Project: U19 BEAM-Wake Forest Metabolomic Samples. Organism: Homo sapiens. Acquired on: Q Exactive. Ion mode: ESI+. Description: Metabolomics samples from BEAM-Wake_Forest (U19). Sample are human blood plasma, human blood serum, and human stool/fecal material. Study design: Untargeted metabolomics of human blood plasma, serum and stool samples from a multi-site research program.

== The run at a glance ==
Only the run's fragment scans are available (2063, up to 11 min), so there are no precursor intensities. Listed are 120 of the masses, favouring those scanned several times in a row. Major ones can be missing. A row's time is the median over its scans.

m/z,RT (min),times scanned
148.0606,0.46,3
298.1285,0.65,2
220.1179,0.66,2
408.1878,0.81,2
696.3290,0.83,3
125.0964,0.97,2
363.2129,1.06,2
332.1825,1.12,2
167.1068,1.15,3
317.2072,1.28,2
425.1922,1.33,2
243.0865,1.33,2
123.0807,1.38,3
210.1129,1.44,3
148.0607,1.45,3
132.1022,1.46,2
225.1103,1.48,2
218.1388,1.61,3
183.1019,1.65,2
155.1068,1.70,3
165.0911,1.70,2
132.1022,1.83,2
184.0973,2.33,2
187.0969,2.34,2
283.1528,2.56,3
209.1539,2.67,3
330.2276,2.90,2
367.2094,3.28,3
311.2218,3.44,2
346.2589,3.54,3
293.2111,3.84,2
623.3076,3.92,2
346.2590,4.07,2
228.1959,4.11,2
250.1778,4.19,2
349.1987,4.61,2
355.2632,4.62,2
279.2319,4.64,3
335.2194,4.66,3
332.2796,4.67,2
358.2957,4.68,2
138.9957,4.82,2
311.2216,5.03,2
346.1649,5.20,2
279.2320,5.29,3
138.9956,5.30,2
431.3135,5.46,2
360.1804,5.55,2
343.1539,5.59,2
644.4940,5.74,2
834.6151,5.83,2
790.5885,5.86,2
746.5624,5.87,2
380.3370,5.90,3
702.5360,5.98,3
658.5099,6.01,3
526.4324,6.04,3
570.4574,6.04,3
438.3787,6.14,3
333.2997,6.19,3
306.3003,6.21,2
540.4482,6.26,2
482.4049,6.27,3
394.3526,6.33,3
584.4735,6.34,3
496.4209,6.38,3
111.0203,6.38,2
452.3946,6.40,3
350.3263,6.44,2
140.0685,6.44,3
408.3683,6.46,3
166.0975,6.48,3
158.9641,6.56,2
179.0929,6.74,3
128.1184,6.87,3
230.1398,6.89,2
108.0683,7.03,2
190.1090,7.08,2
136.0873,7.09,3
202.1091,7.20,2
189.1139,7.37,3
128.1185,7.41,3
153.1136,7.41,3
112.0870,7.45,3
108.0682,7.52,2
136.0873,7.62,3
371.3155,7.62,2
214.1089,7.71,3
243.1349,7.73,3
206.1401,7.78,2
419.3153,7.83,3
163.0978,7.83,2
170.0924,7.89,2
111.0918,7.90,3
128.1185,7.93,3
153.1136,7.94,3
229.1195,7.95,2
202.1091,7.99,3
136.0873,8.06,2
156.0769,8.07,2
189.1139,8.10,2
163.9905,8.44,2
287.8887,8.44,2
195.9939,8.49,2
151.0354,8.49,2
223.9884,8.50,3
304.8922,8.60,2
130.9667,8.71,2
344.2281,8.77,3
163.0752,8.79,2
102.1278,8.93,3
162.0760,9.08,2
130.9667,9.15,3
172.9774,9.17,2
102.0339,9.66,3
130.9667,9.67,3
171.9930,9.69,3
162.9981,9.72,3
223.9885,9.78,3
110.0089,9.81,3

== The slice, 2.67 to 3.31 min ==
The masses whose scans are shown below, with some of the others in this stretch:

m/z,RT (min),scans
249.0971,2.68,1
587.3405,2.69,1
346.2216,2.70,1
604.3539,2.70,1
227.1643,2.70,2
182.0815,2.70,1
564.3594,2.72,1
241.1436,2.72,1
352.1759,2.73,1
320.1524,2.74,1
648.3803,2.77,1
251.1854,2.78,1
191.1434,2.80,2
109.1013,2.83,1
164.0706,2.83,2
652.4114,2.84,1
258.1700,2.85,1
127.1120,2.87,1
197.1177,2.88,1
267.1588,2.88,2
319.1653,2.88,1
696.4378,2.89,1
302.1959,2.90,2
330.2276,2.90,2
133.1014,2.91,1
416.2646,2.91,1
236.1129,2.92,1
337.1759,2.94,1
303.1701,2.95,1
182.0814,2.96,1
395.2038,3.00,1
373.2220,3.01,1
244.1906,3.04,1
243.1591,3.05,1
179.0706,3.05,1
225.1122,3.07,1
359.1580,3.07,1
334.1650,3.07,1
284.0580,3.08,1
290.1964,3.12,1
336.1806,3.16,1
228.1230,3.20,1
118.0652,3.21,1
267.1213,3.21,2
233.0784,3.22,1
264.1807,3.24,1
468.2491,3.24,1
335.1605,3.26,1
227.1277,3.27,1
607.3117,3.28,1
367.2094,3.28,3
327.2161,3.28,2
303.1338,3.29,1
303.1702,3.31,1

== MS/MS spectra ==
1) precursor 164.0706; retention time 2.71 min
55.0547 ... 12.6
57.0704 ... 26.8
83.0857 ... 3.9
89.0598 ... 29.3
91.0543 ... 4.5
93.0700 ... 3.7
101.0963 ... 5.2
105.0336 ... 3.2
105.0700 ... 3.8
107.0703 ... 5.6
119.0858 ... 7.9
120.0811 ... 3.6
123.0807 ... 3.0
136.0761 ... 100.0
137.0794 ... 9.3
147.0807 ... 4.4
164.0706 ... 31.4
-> Composition C9H10NO2+; not identified further. Confidence 1.00.
Possible structures for C9H11NO3 [M+H-H2O]+ (probability):
  0.15 Tyrosine, NC(Cc1ccc(O)cc1)C(=O)O
  0.85 something else
Peaks:
  164.0706 = C9H10NO2+ (precursor)
  136.0761 = C8H10NO+ loss of CO
  91.0543 = C7H7+ loss of C2H3NO2
  55.0547 = C4H7+

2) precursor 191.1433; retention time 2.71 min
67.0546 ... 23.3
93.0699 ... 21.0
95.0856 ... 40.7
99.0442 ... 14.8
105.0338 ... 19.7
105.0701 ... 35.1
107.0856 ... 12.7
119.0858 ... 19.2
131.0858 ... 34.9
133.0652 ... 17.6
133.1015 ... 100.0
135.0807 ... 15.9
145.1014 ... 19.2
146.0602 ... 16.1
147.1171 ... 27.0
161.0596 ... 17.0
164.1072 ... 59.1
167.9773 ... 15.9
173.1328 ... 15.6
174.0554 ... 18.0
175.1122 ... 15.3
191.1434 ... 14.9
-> Composition C13H19O+; not identified further. Confidence 1.00.
Peaks:
  191.1434 = C13H19O+ (precursor)
  175.1122 = C12H15O+ loss of CH4
  173.1328 = C13H17+ loss of H2O
  147.1171 = C11H15+ loss of C2H4O
  145.1014 = C11H13+ loss of C2H6O
  135.0807 = C9H11O+ loss of C4H8
  133.1015 = C10H13+ loss of C3H6O
  133.0652 = C9H9O+ loss of C4H10
  131.0858 = C10H11+ loss of C3H8O
  119.0858 = C9H11+ loss of C4H8O
  107.0856 = C8H11+ loss of C5H8O
  105.0701 = C8H9+ loss of C5H10O
  105.0338 = C7H5O+ loss of C6H14
  95.0856 = C7H11+ loss of C6H8O
  93.0699 = C7H9+ loss of C6H10O
  67.0546 = C5H7+

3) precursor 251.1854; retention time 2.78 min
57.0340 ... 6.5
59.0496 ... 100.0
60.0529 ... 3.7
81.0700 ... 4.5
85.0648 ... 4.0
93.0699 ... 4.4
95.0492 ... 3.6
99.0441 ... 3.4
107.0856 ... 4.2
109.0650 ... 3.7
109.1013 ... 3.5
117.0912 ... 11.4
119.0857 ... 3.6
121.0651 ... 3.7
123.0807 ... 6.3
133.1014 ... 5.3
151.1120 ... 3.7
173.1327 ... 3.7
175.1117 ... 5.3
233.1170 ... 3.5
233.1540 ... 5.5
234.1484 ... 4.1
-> C12H27O5+; most likely C12H26O5 as [M+H]+. No structure assigned. Confidence 0.95. Class: Organooxygen compounds.
Possible structures for C12H26O5 [M+H]+ (probability):
  0.48 Tetrapropylene glycol, CC(O)COC(C)COC(C)COC(C)CO
  0.05 CC(O)COCC(C)OC(C)COCC(C)O
  0.04 1-[2-[2-(2-hydroxypropoxy)propoxy]propoxy]propan-2-ol, CC(O)COCC(C)OCC(C)OCC(C)O
  0.04 CC(O)COC(C)COCC(C)OCC(C)O
  0.39 something else
Peaks:
  133.1014 = C10H13+
  123.0807 = C8H11O+
  117.0912 = C6H13O2+
  107.0856 = C8H11+
  93.0699 = C7H9+
  81.0700 = C6H9+
  59.0496 = C3H7O+
  57.0340 = C3H5O+

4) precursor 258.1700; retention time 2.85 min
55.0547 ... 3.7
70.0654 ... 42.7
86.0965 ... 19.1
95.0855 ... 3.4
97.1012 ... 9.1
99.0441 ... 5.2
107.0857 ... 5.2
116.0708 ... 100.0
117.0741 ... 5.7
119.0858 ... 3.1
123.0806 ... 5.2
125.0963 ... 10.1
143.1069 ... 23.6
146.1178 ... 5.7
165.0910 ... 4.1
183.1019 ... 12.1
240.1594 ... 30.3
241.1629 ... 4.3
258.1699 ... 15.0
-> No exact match. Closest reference: 3-hydroxylauroyl proline, CCCCCCCCCC(O)CC(=O)N1CCCC1C(=O)O ([M+H]+ 314.2326), shifted by -56.0626 (-C4H8). So [M+H]+ of C13H23NO4. Treat the relationship as a lead only.
Peaks:
  258.1699 = C13H24NO4+ (precursor)
  240.1594 = C13H22NO3+ loss of H2O
  125.0963 = C8H13O+
  116.0708 = C5H10NO2+
  107.0857 = C8H11+
  97.1012 = C7H13+
  95.0855 = C7H11+
  70.0654 = C4H8N+
  55.0547 = C4H7+

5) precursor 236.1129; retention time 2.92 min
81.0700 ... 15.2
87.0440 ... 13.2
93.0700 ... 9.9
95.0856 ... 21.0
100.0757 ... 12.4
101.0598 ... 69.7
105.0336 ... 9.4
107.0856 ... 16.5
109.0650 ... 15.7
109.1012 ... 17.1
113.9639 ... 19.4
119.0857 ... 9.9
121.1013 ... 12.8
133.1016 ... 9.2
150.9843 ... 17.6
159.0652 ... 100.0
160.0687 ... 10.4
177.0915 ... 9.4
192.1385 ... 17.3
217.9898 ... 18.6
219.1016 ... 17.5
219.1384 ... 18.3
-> Ion formula probably C9H18NO6+. Confidence 0.86.
Peaks:
  159.0652 = C7H11O4+ loss of C2H7NO2
  109.1012 = C8H13+
  109.0650 = C7H9O+
  107.0856 = C8H11+
  105.0336 = C7H5O+
  101.0598 = C5H9O2+
  100.0757 = C5H10NO+
  95.0856 = C7H11+
  93.0700 = C7H9+
  87.0440 = C4H7O2+
  81.0700 = C6H9+

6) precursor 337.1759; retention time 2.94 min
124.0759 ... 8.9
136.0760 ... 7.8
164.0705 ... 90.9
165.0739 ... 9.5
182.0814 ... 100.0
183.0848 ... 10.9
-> C17H25N2O5+; most likely C17H24N2O5 as [M+H]+. No structure assigned. A better scan would help confirm this. Confidence 0.76.
Peaks:
  182.0814 = C9H12NO3+
  164.0705 = C9H10NO2+
  136.0760 = C8H10NO+
  124.0759 = C7H10NO+

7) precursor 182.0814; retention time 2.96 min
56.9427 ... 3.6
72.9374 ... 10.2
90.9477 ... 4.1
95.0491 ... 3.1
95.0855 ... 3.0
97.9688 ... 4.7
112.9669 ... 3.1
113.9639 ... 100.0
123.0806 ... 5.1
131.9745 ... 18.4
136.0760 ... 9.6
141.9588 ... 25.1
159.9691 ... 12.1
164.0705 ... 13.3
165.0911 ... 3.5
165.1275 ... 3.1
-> Ion formula probably C9H12NO3+. Some main peaks are unassigned, so the spectrum may be mixed.

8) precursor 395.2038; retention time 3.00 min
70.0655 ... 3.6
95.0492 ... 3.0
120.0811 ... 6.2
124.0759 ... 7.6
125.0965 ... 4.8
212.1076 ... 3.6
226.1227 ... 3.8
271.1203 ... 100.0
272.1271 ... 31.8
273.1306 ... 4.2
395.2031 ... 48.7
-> Composition C19H32NaO7+; not identified further. Another ion of the same compound would help confirm this.

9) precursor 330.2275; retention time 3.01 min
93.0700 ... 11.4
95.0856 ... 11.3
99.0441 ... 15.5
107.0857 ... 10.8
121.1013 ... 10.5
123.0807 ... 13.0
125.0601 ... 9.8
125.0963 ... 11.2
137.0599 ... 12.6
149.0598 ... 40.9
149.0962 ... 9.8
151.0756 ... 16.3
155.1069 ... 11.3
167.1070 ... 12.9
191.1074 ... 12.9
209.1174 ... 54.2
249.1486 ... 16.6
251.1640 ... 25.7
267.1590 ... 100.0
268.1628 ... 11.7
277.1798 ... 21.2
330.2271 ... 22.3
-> C17H32NO5+; most likely C17H28O5 as [M+NH4]+. No structure assigned. Confidence 0.81.
Possible structures for C17H28O5 [M+NH4]+ (probability):
  0.22 Arteether, CCOC1OC2OC3(C)CCC4C(C)CCC(C1C)C24OO3
  0.78 something else
Peaks:
  330.2271 = C17H32NO5+ (precursor)
  277.1798 = C17H25O3+ loss of 2 H2O + NH3
  267.1590 = C15H23O4+
  251.1640 = C15H23O3+
  249.1486 = C15H21O3+
  167.1070 = C10H15O2+
  155.1069 = C9H15O2+
  151.0756 = C9H11O2+
  149.0962 = C10H13O+
  149.0598 = C9H9O2+
  137.0599 = C8H9O2+
  125.0963 = C8H13O+
  125.0601 = C7H9O2+
  123.0807 = C8H11O+
  121.1013 = C9H13+
  107.0857 = C8H11+
  99.0441 = C5H7O2+
  95.0856 = C7H11+
  93.0700 = C7H9+

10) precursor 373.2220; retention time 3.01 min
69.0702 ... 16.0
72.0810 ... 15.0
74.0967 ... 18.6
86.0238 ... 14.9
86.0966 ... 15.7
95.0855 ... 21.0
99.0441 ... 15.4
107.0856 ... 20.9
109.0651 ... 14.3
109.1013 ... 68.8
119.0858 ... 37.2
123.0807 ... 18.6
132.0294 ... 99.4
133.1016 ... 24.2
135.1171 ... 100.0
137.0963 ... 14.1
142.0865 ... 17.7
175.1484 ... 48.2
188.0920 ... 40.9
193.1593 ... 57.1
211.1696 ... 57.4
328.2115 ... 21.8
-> Neutral losses: C6H10O5 to 211.1696, C6H12O6 to 193.1593. By mass alone: 142.0865 C7H12NO2+, 137.0963 C9H13O+, 135.1171 C10H15+, 133.1016 C10H13+, 123.0807 C8H11O+, 119.0858 C9H11+, 109.1013 C8H13+, 109.0651 C7H9O+, 107.0856 C8H11+, 99.0441 C5H7O2+, 95.0855 C7H11+, 86.0966 C5H12N+, 86.0238 C3H4NO2+, 74.0967 C4H12N+, 72.0810 C4H10N+, 69.0702 C5H9+. Formula: undetermined. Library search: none.

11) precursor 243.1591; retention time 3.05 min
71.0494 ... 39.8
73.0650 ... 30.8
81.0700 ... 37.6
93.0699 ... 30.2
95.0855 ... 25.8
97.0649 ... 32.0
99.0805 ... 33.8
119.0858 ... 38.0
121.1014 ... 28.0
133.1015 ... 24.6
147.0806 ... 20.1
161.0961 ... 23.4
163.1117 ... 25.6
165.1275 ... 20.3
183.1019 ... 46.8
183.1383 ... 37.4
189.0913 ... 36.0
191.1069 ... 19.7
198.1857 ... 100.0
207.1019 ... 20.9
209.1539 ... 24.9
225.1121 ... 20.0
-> C13H23O4+; most likely C13H22O4 as [M+H]+. No structure assigned. Confidence 0.79.
Peaks:
  191.1069 = C12H15O2+
  183.1383 = C11H19O2+ loss of C2H4O2
  183.1019 = C10H15O3+ loss of C3H8O
  165.1275 = C11H17O+ loss of C2H6O3
  163.1117 = C11H15O+
  161.0961 = C11H13O+
  147.0806 = C10H11O+
  133.1015 = C10H13+
  121.1014 = C9H13+
  119.0858 = C9H11+
  99.0805 = C6H11O+
  97.0649 = C6H9O+
  95.0855 = C7H11+
  93.0699 = C7H9+
  81.0700 = C6H9+
  73.0650 = C4H9O+
  71.0494 = C4H7O+

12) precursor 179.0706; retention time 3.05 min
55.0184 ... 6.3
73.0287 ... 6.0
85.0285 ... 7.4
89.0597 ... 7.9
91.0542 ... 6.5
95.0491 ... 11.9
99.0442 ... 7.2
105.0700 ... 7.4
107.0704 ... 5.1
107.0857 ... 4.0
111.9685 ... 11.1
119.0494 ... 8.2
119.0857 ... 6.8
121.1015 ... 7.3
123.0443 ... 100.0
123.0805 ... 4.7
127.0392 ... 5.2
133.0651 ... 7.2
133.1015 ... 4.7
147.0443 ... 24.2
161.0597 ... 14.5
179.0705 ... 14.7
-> Composition C10H11O3+; not identified further. Confidence 1.00.
Peaks:
  179.0705 = C10H11O3+ (precursor)
  161.0597 = C10H9O2+ loss of H2O
  147.0443 = C9H7O2+ loss of CH4O
  133.0651 = C9H9O+ loss of CH2O2
  127.0392 = C6H7O3+ loss of C4H4
  123.0805 = C8H11O+ loss of C2O2
  123.0443 = C7H7O2+ loss of C3H4O
  119.0494 = C8H7O+ loss of C2H4O2
  107.0857 = C8H11+ loss of C2O3
  105.0700 = C8H9+ loss of C2H2O3
  99.0442 = C5H7O2+ loss of C5H4O
  95.0491 = C6H7O+ loss of C4H4O2
  91.0542 = C7H7+ loss of C3H4O3
  85.0285 = C4H5O2+ loss of C6H6O
  73.0287 = C3H5O2+
  55.0184 = C3H3O+

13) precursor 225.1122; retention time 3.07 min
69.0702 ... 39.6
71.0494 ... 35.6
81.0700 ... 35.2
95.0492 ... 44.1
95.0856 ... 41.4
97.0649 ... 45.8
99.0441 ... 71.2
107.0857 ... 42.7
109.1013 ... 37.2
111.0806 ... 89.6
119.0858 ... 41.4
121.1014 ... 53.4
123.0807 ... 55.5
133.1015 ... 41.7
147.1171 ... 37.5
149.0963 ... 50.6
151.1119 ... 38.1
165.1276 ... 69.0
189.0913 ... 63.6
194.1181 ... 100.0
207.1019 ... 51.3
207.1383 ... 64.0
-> Composition C12H17O4+; not identified further. Confidence 1.00.
Peaks:
  207.1019 = C12H15O3+ loss of H2O
  189.0913 = C12H13O2+ loss of 2 H2O
  151.1119 = C10H15O+ loss of C2H2O3
  149.0963 = C10H13O+ loss of C2H4O3
  147.1171 = C11H15+ loss of CH2O4
  133.1015 = C10H13+ loss of C2H4O4
  123.0807 = C8H11O+
  121.1014 = C9H13+
  119.0858 = C9H11+
  111.0806 = C7H11O+
  109.1013 = C8H13+
  107.0857 = C8H11+
  99.0441 = C5H7O2+
  97.0649 = C6H9O+
  95.0856 = C7H11+
  95.0492 = C6H7O+
  81.0700 = C6H9+
  71.0494 = C4H7O+
  69.0702 = C5H9+

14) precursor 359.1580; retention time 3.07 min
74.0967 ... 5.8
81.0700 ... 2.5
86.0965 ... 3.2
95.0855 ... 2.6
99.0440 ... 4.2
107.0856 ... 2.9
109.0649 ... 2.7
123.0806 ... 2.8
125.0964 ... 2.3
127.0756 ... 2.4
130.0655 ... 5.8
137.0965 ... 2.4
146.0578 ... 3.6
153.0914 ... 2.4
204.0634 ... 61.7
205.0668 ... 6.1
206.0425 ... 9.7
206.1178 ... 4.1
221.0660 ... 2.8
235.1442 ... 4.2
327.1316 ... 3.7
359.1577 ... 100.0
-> Ion formula probably C17H24N2NaO5+. Confidence 0.59.
Peaks:
  359.1577 = C17H24N2NaO5+ (precursor)
  327.1316 = C16H20N2NaO4+ loss of CH4O
  235.1442 = C13H19N2O2+
  206.1178 = C12H16NO2+
  206.0425 = C8H9NNaO4+
  204.0634 = C9H11NNaO3+
  146.0578 = C7H9NNaO+
  130.0655 = C9H8N+
  123.0806 = C8H11O+
  109.0649 = C7H9O+
  107.0856 = C8H11+
  99.0440 = C5H7O2+
  95.0855 = C7H11+
  86.0965 = C5H12N+
  74.0967 = C4H12N+

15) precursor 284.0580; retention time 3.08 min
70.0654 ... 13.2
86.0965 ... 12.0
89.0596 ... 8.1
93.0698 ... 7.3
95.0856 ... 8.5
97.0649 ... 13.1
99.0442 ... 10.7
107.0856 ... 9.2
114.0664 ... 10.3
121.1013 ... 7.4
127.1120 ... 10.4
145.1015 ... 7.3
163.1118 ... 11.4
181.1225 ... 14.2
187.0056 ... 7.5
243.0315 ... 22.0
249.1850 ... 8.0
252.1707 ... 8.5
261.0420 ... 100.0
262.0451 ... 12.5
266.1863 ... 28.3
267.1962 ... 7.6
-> By mass alone: 145.1015 C11H13+, 121.1013 C9H13+, 107.0856 C8H11+, 99.0442 C5H7O2+, 97.0649 C6H9O+, 95.0856 C7H11+, 93.0698 C7H9+, 89.0596 C4H9O2+, 70.0654 C4H8N+. Formula: undetermined. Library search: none.

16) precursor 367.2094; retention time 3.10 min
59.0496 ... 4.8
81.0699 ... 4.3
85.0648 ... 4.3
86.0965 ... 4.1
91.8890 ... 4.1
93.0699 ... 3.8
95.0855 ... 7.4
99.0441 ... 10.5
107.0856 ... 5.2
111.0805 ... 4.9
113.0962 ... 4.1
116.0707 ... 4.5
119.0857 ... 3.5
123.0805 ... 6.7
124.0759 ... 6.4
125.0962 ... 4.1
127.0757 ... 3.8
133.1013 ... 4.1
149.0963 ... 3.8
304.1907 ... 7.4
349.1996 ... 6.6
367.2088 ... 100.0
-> Neutral losses: H2O to 349.1996. By mass alone: 149.0963 C10H13O+, 133.1013 C10H13+, 127.0757 C7H11O2+, 125.0962 C8H13O+, 124.0759 C7H10NO+, 123.0805 C8H11O+, 119.0857 C9H11+, 116.0707 C5H10NO2+, 113.0962 C7H13O+, 111.0805 C7H11O+, 107.0856 C8H11+, 99.0441 C5H7O2+, 95.0855 C7H11+, 93.0699 C7H9+, 86.0965 C5H12N+, 85.0648 C5H9O+, 81.0699 C6H9+, 59.0496 C3H7O+. Formula: undetermined. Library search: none.

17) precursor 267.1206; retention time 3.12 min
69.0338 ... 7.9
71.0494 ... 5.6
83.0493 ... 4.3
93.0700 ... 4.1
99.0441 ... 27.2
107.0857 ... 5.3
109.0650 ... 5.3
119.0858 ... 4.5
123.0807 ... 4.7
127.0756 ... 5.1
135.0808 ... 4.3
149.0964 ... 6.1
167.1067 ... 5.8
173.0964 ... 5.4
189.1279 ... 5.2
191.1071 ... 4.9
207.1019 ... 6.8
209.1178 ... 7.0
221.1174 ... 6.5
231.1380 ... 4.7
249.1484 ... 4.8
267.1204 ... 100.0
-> Ion formula probably C12H20NaO5+. Confidence 0.56.
Peaks:
  267.1204 = C12H20NaO5+ (precursor)
  209.1178 = C12H17O3+
  207.1019 = C12H15O3+
  191.1071 = C12H15O2+
  173.0964 = C12H13O+
  167.1067 = C10H15O2+
  149.0964 = C10H13O+
  135.0808 = C9H11O+
  127.0756 = C7H11O2+
  123.0807 = C8H11O+
  119.0858 = C9H11+
  109.0650 = C7H9O+
  107.0857 = C8H11+
  99.0441 = C5H7O2+
  93.0700 = C7H9+
  83.0493 = C5H7O+
  71.0494 = C4H7O+
  69.0338 = C4H5O+

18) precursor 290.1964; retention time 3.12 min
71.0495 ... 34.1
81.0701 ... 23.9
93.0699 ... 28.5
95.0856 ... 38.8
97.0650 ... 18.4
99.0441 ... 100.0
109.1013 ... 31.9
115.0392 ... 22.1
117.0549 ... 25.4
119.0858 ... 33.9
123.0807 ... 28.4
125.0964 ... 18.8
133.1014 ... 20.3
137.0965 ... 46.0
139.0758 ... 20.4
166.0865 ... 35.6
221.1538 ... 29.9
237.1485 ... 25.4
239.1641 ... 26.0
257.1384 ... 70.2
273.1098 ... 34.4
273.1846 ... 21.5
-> C14H28NO5+; most likely C14H24O5 as [M+NH4]+. No structure assigned. Confidence 0.88.
Peaks:
  237.1485 = C14H21O3+ loss of 2 H2O + NH3
  139.0758 = C8H11O2+
  137.0965 = C9H13O+
  133.1014 = C10H13+
  125.0964 = C8H13O+
  123.0807 = C8H11O+
  119.0858 = C9H11+
  117.0549 = C5H9O3+
  115.0392 = C5H7O3+
  109.1013 = C8H13+
  99.0441 = C5H7O2+
  97.0650 = C6H9O+
  95.0856 = C7H11+
  93.0699 = C7H9+
  81.0701 = C6H9+
  71.0495 = C4H7O+

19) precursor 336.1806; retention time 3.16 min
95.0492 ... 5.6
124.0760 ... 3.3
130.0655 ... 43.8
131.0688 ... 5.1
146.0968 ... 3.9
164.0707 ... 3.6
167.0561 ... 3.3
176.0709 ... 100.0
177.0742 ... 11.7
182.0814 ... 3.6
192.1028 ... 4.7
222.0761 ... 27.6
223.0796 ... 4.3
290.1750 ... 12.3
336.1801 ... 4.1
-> C18H26NO5+; most likely C18H25NO5 as [M+H]+. No structure assigned. Confidence 0.98. Class: Carboxylic acids and derivatives.
Possible structures for C18H25NO5 [M+H]+ (probability):
  0.17 CCCCCC(=O)CC(NC(Cc1ccccc1)C(=O)O)C(=O)O (in silico)
  0.83 something else
Peaks:
  336.1801 = C18H26NO5+ (precursor)
  290.1750 = C17H24NO3+ loss of CH2O2
  222.0761 = C11H12NO4+
  192.1028 = C11H14NO2+
  176.0709 = C10H10NO2+
  130.0655 = C9H8N+
  95.0492 = C6H7O+

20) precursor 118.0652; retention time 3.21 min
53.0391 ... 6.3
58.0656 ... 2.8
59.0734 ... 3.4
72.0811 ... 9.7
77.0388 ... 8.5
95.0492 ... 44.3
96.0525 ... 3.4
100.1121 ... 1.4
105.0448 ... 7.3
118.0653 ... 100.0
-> Composition C8H8N+; not identified further.

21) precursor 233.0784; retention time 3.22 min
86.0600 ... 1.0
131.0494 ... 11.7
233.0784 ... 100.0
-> Composition C11H14NaO4+; not identified further. Another ion of the same compound would help confirm this. Confidence 0.91.
Peaks:
  233.0784 = C11H14NaO4+ (precursor)
  131.0494 = C9H7O+

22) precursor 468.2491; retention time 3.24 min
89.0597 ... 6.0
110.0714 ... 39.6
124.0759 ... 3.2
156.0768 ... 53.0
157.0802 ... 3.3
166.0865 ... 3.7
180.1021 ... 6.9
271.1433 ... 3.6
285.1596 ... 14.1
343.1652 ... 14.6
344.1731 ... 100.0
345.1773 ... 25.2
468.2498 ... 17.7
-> Ion formula probably C26H34N3O5+. A better scan would help confirm this. Confidence 0.76.
Peaks:
  468.2498 = C26H34N3O5+ (precursor)
  344.1731 = C19H24N2O4+•
  343.1652 = C19H23N2O4+
  285.1596 = C17H21N2O2+
  180.1021 = C10H14NO2+
  156.0768 = C6H10N3O2+
  110.0714 = C5H8N3+

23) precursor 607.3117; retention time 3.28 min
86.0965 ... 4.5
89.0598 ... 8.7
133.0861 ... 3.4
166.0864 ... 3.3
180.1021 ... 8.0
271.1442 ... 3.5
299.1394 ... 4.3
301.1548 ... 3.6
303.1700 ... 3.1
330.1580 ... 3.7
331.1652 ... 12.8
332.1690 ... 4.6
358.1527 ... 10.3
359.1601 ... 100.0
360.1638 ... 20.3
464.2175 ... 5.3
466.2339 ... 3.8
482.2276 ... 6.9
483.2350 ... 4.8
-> C33H43N4O7+; most likely C33H42N4O7 as [M+H]+. No structure assigned. A better scan would help confirm this. Confidence 0.73.
Peaks:
  482.2276 = C26H32N3O6+
  464.2175 = C26H30N3O5+
  359.1601 = C19H23N2O5+
  358.1527 = C19H22N2O5+•
  331.1652 = C18H23N2O4+
  299.1394 = C17H19N2O3+
  180.1021 = C10H14NO2+
  86.0965 = C5H12N+

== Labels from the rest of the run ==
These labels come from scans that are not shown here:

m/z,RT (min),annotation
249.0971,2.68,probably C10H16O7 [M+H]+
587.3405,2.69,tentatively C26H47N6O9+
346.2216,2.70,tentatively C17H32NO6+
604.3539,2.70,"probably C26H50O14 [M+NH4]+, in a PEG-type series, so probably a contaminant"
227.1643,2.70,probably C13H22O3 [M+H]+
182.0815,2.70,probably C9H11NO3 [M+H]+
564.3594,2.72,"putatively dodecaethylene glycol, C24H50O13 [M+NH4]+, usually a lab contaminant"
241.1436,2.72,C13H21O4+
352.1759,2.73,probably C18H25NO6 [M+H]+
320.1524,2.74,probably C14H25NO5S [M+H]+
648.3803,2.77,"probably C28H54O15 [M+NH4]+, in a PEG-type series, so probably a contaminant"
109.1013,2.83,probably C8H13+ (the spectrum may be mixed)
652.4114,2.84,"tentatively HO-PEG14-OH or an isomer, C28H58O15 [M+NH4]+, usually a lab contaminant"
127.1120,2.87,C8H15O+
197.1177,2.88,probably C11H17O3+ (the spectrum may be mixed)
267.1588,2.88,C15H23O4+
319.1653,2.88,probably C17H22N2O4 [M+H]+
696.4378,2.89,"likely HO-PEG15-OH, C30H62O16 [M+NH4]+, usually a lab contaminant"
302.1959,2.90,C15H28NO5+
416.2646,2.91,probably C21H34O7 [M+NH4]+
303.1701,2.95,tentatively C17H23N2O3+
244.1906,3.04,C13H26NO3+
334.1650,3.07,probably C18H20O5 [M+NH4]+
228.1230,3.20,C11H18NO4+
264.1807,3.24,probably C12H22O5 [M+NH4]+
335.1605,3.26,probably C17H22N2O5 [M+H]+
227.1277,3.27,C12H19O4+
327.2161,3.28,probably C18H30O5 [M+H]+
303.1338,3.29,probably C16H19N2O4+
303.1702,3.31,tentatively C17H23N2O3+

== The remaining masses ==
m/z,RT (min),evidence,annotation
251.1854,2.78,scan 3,probably C12H26O5 [M+H]+
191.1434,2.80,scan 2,C13H19O+
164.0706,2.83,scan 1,C9H10NO2+
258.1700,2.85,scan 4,probably C13H23NO4 [M+H]+
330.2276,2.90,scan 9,probably C17H28O5 [M+NH4]+
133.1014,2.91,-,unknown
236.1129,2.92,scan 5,tentatively C9H18NO6+
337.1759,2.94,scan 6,probably C17H24N2O5 [M+H]+
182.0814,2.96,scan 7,tentatively C9H12NO3+ (the spectrum may be mixed)
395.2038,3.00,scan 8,probably C19H32NaO7+
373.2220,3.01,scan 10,unknown
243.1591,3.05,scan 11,probably C13H22O4 [M+H]+
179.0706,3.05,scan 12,C10H11O3+
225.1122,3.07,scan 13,C12H17O4+
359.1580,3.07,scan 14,tentatively C17H24N2NaO5+
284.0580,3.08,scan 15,unknown
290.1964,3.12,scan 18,probably C14H24O5 [M+NH4]+
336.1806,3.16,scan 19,probably C18H25NO5 [M+H]+
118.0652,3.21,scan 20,probably C8H8N+
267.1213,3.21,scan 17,tentatively C12H20NaO5+
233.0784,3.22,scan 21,probably C11H14NaO4+
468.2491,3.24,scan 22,tentatively C26H34N3O5+
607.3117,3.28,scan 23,probably C33H42N4O7 [M+H]+
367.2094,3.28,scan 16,unknown